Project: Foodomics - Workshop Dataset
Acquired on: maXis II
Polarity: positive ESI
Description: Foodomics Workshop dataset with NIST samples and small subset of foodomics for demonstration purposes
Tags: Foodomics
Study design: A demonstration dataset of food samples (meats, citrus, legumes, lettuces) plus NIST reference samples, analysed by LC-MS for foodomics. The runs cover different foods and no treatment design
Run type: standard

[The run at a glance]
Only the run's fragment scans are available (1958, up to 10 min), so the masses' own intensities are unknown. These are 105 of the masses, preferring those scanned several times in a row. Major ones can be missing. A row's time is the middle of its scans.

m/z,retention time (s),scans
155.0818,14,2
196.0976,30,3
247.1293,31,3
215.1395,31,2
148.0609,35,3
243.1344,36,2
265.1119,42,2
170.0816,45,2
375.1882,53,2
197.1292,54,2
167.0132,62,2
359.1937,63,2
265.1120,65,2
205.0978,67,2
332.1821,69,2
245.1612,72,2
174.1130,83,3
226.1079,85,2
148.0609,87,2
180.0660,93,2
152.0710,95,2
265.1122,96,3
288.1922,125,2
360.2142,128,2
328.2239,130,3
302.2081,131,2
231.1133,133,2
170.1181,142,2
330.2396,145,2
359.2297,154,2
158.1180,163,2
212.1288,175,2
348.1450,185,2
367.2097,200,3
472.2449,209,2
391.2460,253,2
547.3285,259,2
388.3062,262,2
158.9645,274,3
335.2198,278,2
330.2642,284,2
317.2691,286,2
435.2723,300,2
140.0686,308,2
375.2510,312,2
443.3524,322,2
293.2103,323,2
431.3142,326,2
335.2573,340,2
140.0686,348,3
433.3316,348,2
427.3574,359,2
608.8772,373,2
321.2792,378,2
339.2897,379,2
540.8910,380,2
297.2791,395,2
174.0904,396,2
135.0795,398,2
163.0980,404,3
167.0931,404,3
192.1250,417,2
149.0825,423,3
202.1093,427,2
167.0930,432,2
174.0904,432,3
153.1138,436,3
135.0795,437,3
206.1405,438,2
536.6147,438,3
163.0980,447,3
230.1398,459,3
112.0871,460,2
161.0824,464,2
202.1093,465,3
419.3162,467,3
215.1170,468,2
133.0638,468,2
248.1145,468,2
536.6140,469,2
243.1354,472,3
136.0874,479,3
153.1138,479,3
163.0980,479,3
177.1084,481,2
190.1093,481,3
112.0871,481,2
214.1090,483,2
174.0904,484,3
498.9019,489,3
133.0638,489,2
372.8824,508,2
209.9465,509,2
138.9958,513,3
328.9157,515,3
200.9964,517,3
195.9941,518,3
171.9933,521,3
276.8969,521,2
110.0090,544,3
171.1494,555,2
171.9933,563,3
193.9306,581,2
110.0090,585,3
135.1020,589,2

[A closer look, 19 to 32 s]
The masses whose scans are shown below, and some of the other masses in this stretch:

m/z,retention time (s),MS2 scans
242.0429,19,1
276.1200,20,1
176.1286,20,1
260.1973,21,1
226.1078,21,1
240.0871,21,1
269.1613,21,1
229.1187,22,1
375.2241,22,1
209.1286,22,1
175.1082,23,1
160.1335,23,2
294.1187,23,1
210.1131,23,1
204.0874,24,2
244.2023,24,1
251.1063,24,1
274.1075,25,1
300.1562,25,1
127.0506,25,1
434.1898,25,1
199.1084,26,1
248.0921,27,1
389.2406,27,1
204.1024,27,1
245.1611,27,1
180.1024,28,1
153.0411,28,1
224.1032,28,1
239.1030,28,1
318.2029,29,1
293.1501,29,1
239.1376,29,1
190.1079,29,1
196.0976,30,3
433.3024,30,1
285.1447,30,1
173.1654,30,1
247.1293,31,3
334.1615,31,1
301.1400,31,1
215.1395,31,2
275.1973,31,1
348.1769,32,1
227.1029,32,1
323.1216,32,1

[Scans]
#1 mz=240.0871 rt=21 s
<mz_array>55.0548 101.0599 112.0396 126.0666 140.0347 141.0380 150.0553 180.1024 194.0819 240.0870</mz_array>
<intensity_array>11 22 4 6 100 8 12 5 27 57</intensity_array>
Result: C11H14NO5+; most likely C11H13NO5 as [M+H]+. No structure assigned.
Annotated peaks: 240.0870 C11H14NO5+ (precursor); 194.0819 C10H12NO3+ (loss of CH2O2); 150.0553 C8H8NO2+ (loss of C3H6O3); 140.0347 C6H6NO3+; 112.0396 C5H6NO2+; 101.0599 C5H9O2+; 55.0548 C4H7+

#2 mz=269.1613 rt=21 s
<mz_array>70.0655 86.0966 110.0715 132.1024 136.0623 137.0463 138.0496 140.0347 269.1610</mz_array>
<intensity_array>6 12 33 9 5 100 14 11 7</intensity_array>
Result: C12H21N4O3+; most likely C12H20N4O3 as [M+H]+. No structure assigned. Likely class: Carboxylic acids and derivatives.
Annotated peaks: 269.1610 C12H21N4O3+ (precursor); 140.0347 C6H6NO3+; 137.0463 C5H5N4O+; 132.1024 C6H14NO2+; 110.0715 C5H8N3+; 86.0966 C5H12N+; 70.0655 C4H8N+
Structure candidates for C12H20N4O3 [M+H]+, most likely first: Histidinyl-Isoleucine, CCC(C)C(NC(=O)C(N)Cc1c[nH]cn1)C(=O)O 0.12; Histidinyl-Leucine, CC(C)CC(NC(=O)C(N)Cc1c[nH]cn1)C(=O)O 0.10; not listed 0.78

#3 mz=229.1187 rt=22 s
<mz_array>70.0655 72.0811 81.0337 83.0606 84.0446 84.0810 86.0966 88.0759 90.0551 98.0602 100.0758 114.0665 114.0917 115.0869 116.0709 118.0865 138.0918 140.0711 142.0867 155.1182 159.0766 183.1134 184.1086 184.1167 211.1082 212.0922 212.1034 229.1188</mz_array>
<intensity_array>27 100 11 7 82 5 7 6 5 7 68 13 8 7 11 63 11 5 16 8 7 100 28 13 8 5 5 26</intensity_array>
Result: C10H17N2O4+; most likely C10H16N2O4 as [M+H]+. No structure assigned. Likely class: Carboxylic acids and derivatives.
Annotated peaks: 229.1188 C10H17N2O4+ (precursor); 212.0922 C10H14NO4+ (loss of NH3); 211.1082 C10H15N2O3+ (loss of H2O); 183.1134 C9H15N2O2+ (loss of CH2O2); 159.0766 C6H11N2O3+ (loss of C4H6O); 155.1182 C8H15N2O+ (loss of C2H2O3); 142.0867 C7H12NO2+ (loss of C3H5NO2); 140.0711 C7H10NO2+ (loss of C3H7NO2); 138.0918 C8H12NO+ (loss of C2H5NO3); 118.0865 C5H12NO2+; 116.0709 C5H10NO2+; 115.0869 C5H11N2O+; 114.0917 C6H12NO+; 100.0758 C5H10NO+; 98.0602 C5H8NO+; 90.0551 C3H8NO2+; 88.0759 C4H10NO+; 86.0966 C5H12N+; 84.0810 C5H10N+; 84.0446 C4H6NO+; 83.0606 C4H7N2+; 81.0337 C5H5O+; 72.0811 C4H10N+; 70.0655 C4H8N+
Structure candidates for C10H16N2O4 [M+H]+, most likely first: Pyroglutamylvaline, CC(C)C(NC(=O)C1CCC(=O)N1)C(=O)O 0.19; 3-(3,6-dioxo-5-propan-2-ylpiperazin-2-yl)propanoic acid, CC(C)C1NC(=O)C(CCC(=O)O)NC1=O 0.03; not listed 0.78

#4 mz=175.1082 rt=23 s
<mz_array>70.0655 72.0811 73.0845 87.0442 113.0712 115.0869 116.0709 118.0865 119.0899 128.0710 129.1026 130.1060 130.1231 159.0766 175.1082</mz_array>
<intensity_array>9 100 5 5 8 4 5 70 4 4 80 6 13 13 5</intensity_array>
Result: [M+H]+ of Gly-Val (C7H14N2O3); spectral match. CC(C)C(NC(=O)CN)C(=O)O.
Annotated peaks: 175.1082 C7H15N2O3+ (precursor); 159.0766 C6H11N2O3+ (loss of CH4); 129.1026 C6H13N2O+ (loss of CH2O2); 128.0710 C6H10NO2+ (loss of CH5NO); 118.0865 C5H12NO2+ (loss of C2H3NO); 116.0709 C5H10NO2+ (loss of C2H5NO); 115.0869 C5H11N2O+ (loss of C2H4O2); 113.0712 C5H9N2O+ (loss of C2H6O2); 87.0442 C4H7O2+ (loss of C3H8N2O); 72.0811 C4H10N+ valine immonium; 70.0655 C4H8N+

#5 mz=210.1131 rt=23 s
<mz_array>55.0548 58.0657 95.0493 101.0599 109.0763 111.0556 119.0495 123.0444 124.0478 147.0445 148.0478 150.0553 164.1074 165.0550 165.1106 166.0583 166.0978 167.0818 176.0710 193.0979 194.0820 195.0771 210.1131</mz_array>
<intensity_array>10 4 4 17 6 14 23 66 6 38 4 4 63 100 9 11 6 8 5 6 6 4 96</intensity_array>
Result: C11H16NO3+; most likely C11H15NO3 as [M+H]+. No structure assigned.
Annotated peaks: 210.1131 C11H16NO3+ (precursor); 194.0820 C10H12NO3+ (loss of CH4); 176.0710 C10H10NO2+; 165.0550 C9H9O3+ (loss of C2H7N); 164.1074 C10H14NO+ (loss of CH2O2); 150.0553 C8H8NO2+ (loss of C3H8O); 147.0445 C9H7O2+; 123.0444 C7H7O2+ (loss of C4H9NO); 119.0495 C8H7O+ (loss of C3H9NO2); 101.0599 C5H9O2+; 95.0493 C6H7O+; 58.0657 C3H8N+; 55.0548 C4H7+
Structure candidates for C11H15NO3 [M+H]+, most likely first: CN(C)C(Cc1ccc(O)cc1)C(=O)O 0.24; not listed 0.76

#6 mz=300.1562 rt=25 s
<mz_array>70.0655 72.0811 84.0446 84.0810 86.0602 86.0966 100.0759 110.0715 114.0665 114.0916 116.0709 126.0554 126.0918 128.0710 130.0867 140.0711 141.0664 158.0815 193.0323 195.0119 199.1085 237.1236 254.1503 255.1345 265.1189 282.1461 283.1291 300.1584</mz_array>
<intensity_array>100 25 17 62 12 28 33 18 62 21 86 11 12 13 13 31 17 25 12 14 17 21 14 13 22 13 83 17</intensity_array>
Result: C13H22N3O5+; most likely C13H21N3O5 as [M+H]+. No structure assigned.
Annotated peaks: 300.1584 C13H22N3O5+ (precursor); 283.1291 C13H19N2O5+ (loss of NH3); 282.1461 C13H20N3O4+ (loss of H2O); 265.1189 C13H17N2O4+ (loss of H2O + NH3); 255.1345 C12H19N2O4+ (loss of CH3NO); 254.1503 C12H20N3O3+ (loss of CH2O2); 237.1236 C12H17N2O3+ (loss of CH5NO2); 199.1085 C9H15N2O3+; 158.0815 C7H12NO3+; 141.0664 C6H9N2O2+; 140.0711 C7H10NO2+; 130.0867 C6H12NO2+; 128.0710 C6H10NO2+; 126.0918 C7H12NO+; 126.0554 C6H8NO2+; 116.0709 C5H10NO2+; 114.0916 C6H12NO+; 114.0665 C4H8N3O+; 110.0715 C5H8N3+; 100.0759 C5H10NO+; 86.0966 C5H12N+; 86.0602 C4H8NO+; 84.0810 C5H10N+; 84.0446 C4H6NO+; 72.0811 C4H10N+; 70.0655 C4H8N+

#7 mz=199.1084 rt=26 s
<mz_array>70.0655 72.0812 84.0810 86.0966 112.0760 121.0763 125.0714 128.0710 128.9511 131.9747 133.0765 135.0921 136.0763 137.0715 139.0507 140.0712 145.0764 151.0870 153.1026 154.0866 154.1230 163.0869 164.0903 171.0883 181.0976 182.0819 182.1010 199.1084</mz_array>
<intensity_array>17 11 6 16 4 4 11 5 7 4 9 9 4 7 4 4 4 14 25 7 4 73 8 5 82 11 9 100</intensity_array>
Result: Composition C9H15N2O3+; not identified further.
Annotated peaks: 199.1084 C9H15N2O3+ (precursor); 182.0819 C9H12NO3+ (loss of NH3); 181.0976 C9H13N2O2+ (loss of H2O); 163.0869 C9H11N2O+ (loss of 2 H2O); 154.0866 C8H12NO2+ (loss of CH3NO); 153.1026 C8H13N2O+ (loss of CH2O2); 151.0870 C8H11N2O+ (loss of CH4O2); 145.0764 C9H9N2+ (loss of 3 H2O); 140.0712 C7H10NO2+ (loss of C2H5NO); 139.0507 C6H7N2O2+ (loss of C3H8O); 137.0715 C7H9N2O+ (loss of C2H6O2); 136.0763 C8H10NO+ (loss of CH5NO2); 135.0921 C8H11N2+ (loss of CH2O2 + H2O); 133.0765 C8H9N2+; 128.0710 C6H10NO2+ (loss of C3H5NO); 125.0714 C6H9N2O+ (loss of C3H6O2); 121.0763 C7H9N2+ (loss of C2H6O3); 112.0760 C6H10NO+ (loss of C3H5NO2); 86.0966 C5H12N+; 84.0810 C5H10N+; 72.0812 C4H10N+; 70.0655 C4H8N+

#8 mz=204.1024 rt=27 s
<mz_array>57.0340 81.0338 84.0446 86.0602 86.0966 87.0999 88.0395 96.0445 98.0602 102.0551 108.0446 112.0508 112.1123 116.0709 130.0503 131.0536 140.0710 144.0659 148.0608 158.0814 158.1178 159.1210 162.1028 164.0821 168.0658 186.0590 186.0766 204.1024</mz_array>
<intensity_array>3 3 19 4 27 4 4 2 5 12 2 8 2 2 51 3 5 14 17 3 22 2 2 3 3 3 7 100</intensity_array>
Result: Best ion formula, uncertain: C12H14NO2+. The call may need more than this one scan.

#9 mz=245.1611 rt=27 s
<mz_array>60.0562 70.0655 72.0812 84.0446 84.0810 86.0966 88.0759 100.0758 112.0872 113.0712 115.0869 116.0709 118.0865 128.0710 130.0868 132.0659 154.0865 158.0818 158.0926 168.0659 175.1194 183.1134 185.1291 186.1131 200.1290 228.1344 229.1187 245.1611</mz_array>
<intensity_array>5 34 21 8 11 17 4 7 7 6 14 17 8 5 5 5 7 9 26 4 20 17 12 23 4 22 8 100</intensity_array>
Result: [M+H]+ of C10H20N4O3. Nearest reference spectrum C4:0 N-Acyl Arginine, CCCC(=O)NC(CCCN=C(N)N)C(=O)O; the fit is partial, so an isomer is as likely.
Annotated peaks: 245.1611 C10H21N4O3+ (precursor); 228.1344 C10H18N3O3+ (loss of NH3); 186.1131 C9H16NO3+ (loss of CH5N3); 185.1291 C9H17N2O2+ (loss of CH4N2O); 175.1194 C6H15N4O2+ (loss of C4H6O); 158.0926 C6H12N3O2+ (loss of C4H9NO); 116.0709 C5H10NO2+; 115.0869 C5H11N2O+; 113.0712 C5H9N2O+; 112.0872 C5H10N3+; 88.0759 C4H10NO+; 72.0812 C4H10N+; 70.0655 C4H8N+

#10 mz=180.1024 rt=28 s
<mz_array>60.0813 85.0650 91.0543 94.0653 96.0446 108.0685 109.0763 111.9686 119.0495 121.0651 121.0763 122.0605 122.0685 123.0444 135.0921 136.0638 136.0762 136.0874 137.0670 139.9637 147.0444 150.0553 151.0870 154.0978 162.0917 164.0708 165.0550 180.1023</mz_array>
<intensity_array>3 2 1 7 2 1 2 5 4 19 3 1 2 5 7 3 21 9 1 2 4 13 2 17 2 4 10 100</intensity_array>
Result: Composition C10H14NO2+; not identified further.
Annotated peaks: 180.1023 C10H14NO2+ (precursor); 164.0708 C9H10NO2+ (loss of CH4); 162.0917 C10H12NO+ (loss of H2O); 150.0553 C8H8NO2+ (loss of C2H6); 136.0762 C8H10NO+ (loss of C2H4O); 123.0444 C7H7O2+ (loss of C3H7N); 122.0605 C7H8NO+ (loss of C3H6O); 121.0651 C8H9O+ (loss of C2H5NO); 119.0495 C8H7O+ (loss of C2H7NO); 96.0446 C5H6NO+ (loss of C5H8O); 94.0653 C6H8N+ (loss of C4H6O2); 91.0543 C7H7+ (loss of C3H7NO2); 85.0650 C5H9O+ (loss of C5H5NO); 60.0813 C3H10N+

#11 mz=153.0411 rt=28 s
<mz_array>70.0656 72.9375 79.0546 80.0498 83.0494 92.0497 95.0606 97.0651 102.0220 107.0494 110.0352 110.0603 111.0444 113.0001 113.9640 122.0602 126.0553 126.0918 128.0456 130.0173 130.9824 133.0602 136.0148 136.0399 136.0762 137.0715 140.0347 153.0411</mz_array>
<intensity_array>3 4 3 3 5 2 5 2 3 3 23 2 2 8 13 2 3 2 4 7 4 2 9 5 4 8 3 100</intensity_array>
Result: C5H5N4O2+; most likely C5H4N4O2 as [M+H]+. No structure assigned.

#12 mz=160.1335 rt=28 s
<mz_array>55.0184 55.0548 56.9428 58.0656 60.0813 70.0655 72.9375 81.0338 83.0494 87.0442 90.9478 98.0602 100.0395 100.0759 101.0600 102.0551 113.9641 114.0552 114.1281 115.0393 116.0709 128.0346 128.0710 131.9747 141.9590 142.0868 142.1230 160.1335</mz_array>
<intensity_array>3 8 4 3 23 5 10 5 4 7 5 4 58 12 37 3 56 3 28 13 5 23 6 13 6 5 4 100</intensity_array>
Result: Best ion formula, uncertain: C8H18NO2+.

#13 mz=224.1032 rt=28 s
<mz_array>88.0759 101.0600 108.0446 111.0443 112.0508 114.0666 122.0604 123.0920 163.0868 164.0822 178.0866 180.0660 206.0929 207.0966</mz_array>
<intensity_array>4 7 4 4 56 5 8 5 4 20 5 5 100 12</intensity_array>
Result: C10H14N3O3+; most likely C10H13N3O3 as [M+H]+. No structure assigned.
Annotated peaks: 206.0929 C10H12N3O2+ (loss of H2O); 180.0660 C9H10NO3+ (loss of CH4N2); 164.0822 C8H10N3O+ (loss of C2H4O2); 163.0868 C9H11N2O+ (loss of CH3NO2); 123.0920 C7H11N2+; 122.0604 C7H8NO+; 114.0666 C4H8N3O+; 112.0508 C4H6N3O+; 111.0443 C6H7O2+; 108.0446 C6H6NO+; 101.0600 C5H9O2+; 88.0759 C4H10NO+

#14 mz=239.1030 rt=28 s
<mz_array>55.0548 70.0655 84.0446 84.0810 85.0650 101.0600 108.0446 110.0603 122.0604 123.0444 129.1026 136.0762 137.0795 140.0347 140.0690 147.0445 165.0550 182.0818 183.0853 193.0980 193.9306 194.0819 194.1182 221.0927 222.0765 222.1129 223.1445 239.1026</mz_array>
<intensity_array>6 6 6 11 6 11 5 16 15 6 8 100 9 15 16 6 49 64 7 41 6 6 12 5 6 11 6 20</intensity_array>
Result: Tentative: Gly-Tyr (C11H14N2O4, [M+H]+), NCC(=O)NC(Cc1ccc(O)cc1)C(=O)O, or a close isomer.
Annotated peaks: 239.1026 C11H15N2O4+ (precursor); 222.0765 C11H12NO4+ (loss of NH3); 221.0927 C11H13N2O3+ (loss of H2O); 194.0819 C10H12NO3+ (loss of CH3NO); 193.0980 C10H13N2O2+ (loss of CH2O2); 182.0818 C9H12NO3+ (loss of C2H3NO); 165.0550 C9H9O3+ (loss of C2H6N2O); 147.0445 C9H7O2+ (loss of C2H8N2O2); 140.0347 C6H6NO3+ (loss of C5H9NO); 136.0762 C8H10NO+; 123.0444 C7H7O2+; 84.0810 C5H10N+; 70.0655 C4H8N+

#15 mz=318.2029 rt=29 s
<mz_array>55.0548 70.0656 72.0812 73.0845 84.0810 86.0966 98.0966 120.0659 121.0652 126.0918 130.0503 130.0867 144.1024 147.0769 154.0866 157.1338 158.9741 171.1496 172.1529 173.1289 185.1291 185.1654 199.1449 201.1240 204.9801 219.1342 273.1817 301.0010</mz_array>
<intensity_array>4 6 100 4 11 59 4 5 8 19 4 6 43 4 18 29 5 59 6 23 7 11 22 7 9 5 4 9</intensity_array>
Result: C14H28N3O5+; most likely C14H27N3O5 as [M+H]+. No structure assigned.
Annotated peaks: 273.1817 C13H25N2O4+ (loss of CH3NO); 219.1342 C9H19N2O4+ (loss of C5H9NO); 201.1240 C9H17N2O3+; 199.1449 C10H19N2O2+; 185.1654 C10H21N2O+; 185.1291 C9H17N2O2+; 173.1289 C8H17N2O2+; 171.1496 C9H19N2O+; 157.1338 C8H17N2O+; 154.0866 C8H12NO2+; 147.0769 C5H11N2O3+; 144.1024 C7H14NO2+; 130.0867 C6H12NO2+; 130.0503 C5H8NO3+; 126.0918 C7H12NO+; 121.0652 C8H9O+; 120.0659 C4H10NO3+; 98.0966 C6H12N+; 86.0966 C5H12N+; 84.0810 C5H10N+; 72.0812 C4H10N+; 70.0656 C4H8N+; 55.0548 C4H7+

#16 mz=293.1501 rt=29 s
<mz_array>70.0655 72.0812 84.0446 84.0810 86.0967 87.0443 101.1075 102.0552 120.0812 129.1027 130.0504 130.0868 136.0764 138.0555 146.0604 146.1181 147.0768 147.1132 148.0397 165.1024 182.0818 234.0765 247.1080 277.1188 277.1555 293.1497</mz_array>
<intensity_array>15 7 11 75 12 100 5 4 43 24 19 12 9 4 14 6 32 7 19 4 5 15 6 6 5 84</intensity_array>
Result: Best ion formula, uncertain: C15H21N2O4+.
Annotated peaks: 293.1497 C15H21N2O4+ (precursor); 277.1188 C14H17N2O4+ (loss of CH4); 247.1080 C13H15N2O3+ (loss of C2H6O); 234.0765 C12H12NO4+ (loss of C3H9N); 182.0818 C9H12NO3+; 165.1024 C9H13N2O+; 148.0397 C8H6NO2+; 147.1132 C6H15N2O2+; 147.0768 C5H11N2O3+; 146.1181 C7H16NO2+; 146.0604 C9H8NO+; 138.0555 C7H8NO2+; 136.0764 C8H10NO+; 130.0868 C6H12NO2+; 130.0504 C5H8NO3+; 129.1027 C6H13N2O+; 120.0812 C8H10N+; 102.0552 C4H8NO2+; 101.1075 C5H13N2+; 87.0443 C4H7O2+; 86.0967 C5H12N+; 84.0810 C5H10N+; 84.0446 C4H6NO+; 72.0812 C4H10N+; 70.0655 C4H8N+

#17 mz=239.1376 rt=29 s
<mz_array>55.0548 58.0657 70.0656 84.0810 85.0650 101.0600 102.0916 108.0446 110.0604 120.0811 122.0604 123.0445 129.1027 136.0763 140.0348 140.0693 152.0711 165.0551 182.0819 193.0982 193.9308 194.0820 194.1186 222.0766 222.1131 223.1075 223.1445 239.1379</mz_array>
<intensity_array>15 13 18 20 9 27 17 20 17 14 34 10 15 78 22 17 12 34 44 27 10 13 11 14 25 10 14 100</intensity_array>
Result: Best ion formula, uncertain: C10H20N2NaO3+. The call may need more than this one scan.
Annotated peaks: 239.1379 C10H20N2NaO3+ (precursor); 152.0711 C8H10NO2+; 140.0693 C5H11NNaO2+ (loss of C5H9NO); 136.0763 C8H10NO+; 129.1027 C6H13N2O+; 123.0445 C7H7O2+; 122.0604 C7H8NO+; 120.0811 C8H10N+; 110.0604 C6H8NO+; 108.0446 C6H6NO+; 102.0916 C5H12NO+; 101.0600 C5H9O2+; 85.0650 C5H9O+; 84.0810 C5H10N+; 70.0656 C4H8N+; 58.0657 C3H8N+; 55.0548 C4H7+

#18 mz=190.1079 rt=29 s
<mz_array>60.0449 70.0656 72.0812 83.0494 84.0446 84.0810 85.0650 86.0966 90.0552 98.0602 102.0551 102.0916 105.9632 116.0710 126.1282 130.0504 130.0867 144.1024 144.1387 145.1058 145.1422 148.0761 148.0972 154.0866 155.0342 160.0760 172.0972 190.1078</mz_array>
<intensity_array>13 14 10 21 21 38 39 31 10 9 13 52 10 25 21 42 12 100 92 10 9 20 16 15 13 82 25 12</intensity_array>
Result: Composition C8H16NO4+; not identified further.
Annotated peaks: 190.1078 C8H16NO4+ (precursor); 172.0972 C8H14NO3+ (loss of H2O); 154.0866 C8H12NO2+ (loss of 2 H2O); 148.0972 C6H14NO3+ (loss of C2H2O); 144.1024 C7H14NO2+ (loss of CH2O2); 130.0867 C6H12NO2+ (loss of C2H4O2); 130.0504 C5H8NO3+ (loss of C3H8O); 116.0710 C5H10NO2+ (loss of C3H6O2); 102.0916 C5H12NO+ (loss of C3H4O3); 102.0551 C4H8NO2+ (loss of C4H8O2); 98.0602 C5H8NO+ (loss of C3H8O3); 90.0552 C3H8NO2+; 86.0966 C5H12N+; 85.0650 C5H9O+; 84.0810 C5H10N+; 84.0446 C4H6NO+; 83.0494 C5H7O+; 72.0812 C4H10N+; 70.0656 C4H8N+; 60.0449 C2H6NO+

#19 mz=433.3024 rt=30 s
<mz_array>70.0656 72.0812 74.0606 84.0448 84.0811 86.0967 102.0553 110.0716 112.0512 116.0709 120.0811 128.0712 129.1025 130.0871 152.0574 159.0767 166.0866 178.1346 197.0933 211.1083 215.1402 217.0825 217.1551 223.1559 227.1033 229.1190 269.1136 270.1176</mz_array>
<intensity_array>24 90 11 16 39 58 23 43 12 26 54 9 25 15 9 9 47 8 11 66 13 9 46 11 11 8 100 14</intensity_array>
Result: Composition C20H41N4O6+; not identified further.
Annotated peaks: 229.1190 C10H17N2O4+; 227.1033 C10H15N2O4+; 223.1559 C11H19N4O+; 217.1551 C10H21N2O3+; 217.0825 C8H13N2O5+; 215.1402 C10H19N2O3+; 211.1083 C10H15N2O3+; 197.0933 C9H13N2O3+; 178.1346 C10H16N3+; 166.0866 C9H12NO2+; 159.0767 C6H11N2O3+; 130.0871 C6H12NO2+; 129.1025 C6H13N2O+; 128.0712 C6H10NO2+; 120.0811 C8H10N+; 116.0709 C5H10NO2+; 112.0512 C4H6N3O+; 110.0716 C5H8N3+; 102.0553 C4H8NO2+; 86.0967 C5H12N+; 84.0811 C5H10N+; 84.0448 C4H6NO+; 74.0606 C3H8NO+; 72.0812 C4H10N+; 70.0656 C4H8N+

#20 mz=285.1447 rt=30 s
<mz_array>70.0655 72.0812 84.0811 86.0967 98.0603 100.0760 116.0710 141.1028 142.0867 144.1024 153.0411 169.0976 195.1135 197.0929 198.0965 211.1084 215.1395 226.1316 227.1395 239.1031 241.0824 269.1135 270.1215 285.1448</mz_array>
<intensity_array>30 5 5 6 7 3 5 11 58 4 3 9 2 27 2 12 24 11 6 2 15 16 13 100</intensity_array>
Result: [M+H]+ of C13H20N2O5, probably Palythene, CC=CN=C1CC(O)(CO)CC(NCC(=O)O)=C1OC.
Annotated peaks: 285.1448 C13H21N2O5+ (precursor); 270.1215 C12H18N2O5+•; 269.1135 C12H17N2O5+ (loss of CH4); 241.0824 C10H13N2O5+ (loss of C3H8); 239.1031 C11H15N2O4+ (loss of C2H6O); 227.1395 C11H19N2O3+ (loss of C2H2O2); 226.1316 C11H18N2O3+•; 215.1395 C10H19N2O3+ (loss of C3H2O2); 211.1084 C10H15N2O3+ (loss of C3H6O2); 197.0929 C9H13N2O3+ (loss of C4H8O2); 195.1135 C10H15N2O2+ (loss of C3H6O3); 169.0976 C8H13N2O2+; 144.1024 C7H14NO2+; 142.0867 C7H12NO2+; 141.1028 C7H13N2O+; 116.0710 C5H10NO2+; 100.0760 C5H10NO+; 98.0603 C5H8NO+; 86.0967 C5H12N+; 84.0811 C5H10N+; 72.0812 C4H10N+; 70.0655 C4H8N+
Structure candidates for C13H20N2O5 [M+H]+, most likely first: Palythene, CC=CN=C1CC(O)(CO)CC(NCC(=O)O)=C1OC 0.71; COC1=C(NCC(=O)O)CCCCCC1=NCC(=O)O 0.04; not listed 0.25

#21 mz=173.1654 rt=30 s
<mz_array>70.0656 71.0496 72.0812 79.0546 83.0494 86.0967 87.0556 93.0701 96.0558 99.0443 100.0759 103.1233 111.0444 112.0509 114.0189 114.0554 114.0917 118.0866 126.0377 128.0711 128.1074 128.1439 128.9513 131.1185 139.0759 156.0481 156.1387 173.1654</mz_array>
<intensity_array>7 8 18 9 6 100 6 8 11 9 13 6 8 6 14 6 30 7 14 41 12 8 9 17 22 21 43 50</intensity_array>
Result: C9H21N2O+; most likely C9H20N2O as [M+H]+. No structure assigned.
Annotated peaks: 173.1654 C9H21N2O+ (precursor); 156.1387 C9H18NO+ (loss of NH3); 131.1185 C6H15N2O+ (loss of C3H6); 128.1439 C8H18N+ (loss of CH3NO); 128.1074 C7H14NO+ (loss of C2H7N); 114.0917 C6H12NO+ (loss of C3H9N); 103.1233 C5H15N2+ (loss of C4H6O); 100.0759 C5H10NO+ (loss of C4H11N); 93.0701 C7H9+; 87.0556 C3H7N2O+ (loss of C6H14); 86.0967 C5H12N+ (loss of C4H9NO); 83.0494 C5H7O+; 79.0546 C6H7+; 72.0812 C4H10N+; 71.0496 C4H7O+; 70.0656 C4H8N+

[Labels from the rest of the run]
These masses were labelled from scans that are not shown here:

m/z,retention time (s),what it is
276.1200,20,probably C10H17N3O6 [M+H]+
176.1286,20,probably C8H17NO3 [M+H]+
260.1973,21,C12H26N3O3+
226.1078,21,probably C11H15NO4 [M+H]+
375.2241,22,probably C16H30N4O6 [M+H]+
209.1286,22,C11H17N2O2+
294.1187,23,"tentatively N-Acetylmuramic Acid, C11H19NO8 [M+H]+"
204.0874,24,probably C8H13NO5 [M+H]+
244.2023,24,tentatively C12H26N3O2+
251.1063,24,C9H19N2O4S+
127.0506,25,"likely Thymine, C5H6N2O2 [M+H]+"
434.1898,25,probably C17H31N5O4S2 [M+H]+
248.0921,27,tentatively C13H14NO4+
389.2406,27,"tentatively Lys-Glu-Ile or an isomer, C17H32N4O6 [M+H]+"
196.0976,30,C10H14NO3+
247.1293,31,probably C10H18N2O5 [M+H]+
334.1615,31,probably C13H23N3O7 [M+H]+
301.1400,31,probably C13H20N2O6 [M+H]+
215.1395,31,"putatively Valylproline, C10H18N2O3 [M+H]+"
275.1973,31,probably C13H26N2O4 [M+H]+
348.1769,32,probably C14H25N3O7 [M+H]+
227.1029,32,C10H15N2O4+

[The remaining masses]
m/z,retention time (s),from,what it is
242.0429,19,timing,probably [M+K]+ of the molecule that gives 204.0874 (C8H13NO5)
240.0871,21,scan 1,probably C11H13NO5 [M+H]+
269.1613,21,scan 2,probably C12H20N4O3 [M+H]+
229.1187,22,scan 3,probably C10H16N2O4 [M+H]+
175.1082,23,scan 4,"putatively Gly-Val, C7H14N2O3 [M+H]+"
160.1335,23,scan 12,tentatively C8H18NO2+
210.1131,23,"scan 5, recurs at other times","probably C11H15NO3 [M+H]+ (perhaps background, or a peak's tail)"
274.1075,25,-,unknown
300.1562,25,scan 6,probably C13H21N3O5 [M+H]+
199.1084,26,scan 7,C9H15N2O3+
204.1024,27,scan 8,tentatively C12H14NO2+
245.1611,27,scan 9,"tentatively C4:0 N-Acyl Arginine or an isomer, C10H20N4O3 [M+H]+"
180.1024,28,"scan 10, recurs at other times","C10H14NO2+ (perhaps background, or a peak's tail)"
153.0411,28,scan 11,probably C5H4N4O2 [M+H]+
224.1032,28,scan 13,probably C10H13N3O3 [M+H]+
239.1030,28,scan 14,"tentatively Gly-Tyr or an isomer, C11H14N2O4 [M+H]+"
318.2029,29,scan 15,probably C14H27N3O5 [M+H]+
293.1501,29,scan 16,tentatively C15H21N2O4+
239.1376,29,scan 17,tentatively C10H20N2NaO3+
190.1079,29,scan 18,C8H16NO4+
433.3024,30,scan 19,C20H41N4O6+
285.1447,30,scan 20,"likely Palythene, C13H20N2O5 [M+H]+"
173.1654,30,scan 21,probably C9H20N2O [M+H]+
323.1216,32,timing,probably [M+Na]+ of the molecule that gives 301.1400 (C13H20N2O6)

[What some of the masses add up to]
- At 24 s, 2 masses probably come from one molecule, C8H13NO5: 204.0874 [M+H]+ and 242.0429 [M+K]+.
- At 31 s, 2 masses probably come from one molecule, C13H20N2O6: 301.1400 [M+H]+ and 323.1216 [M+Na]+.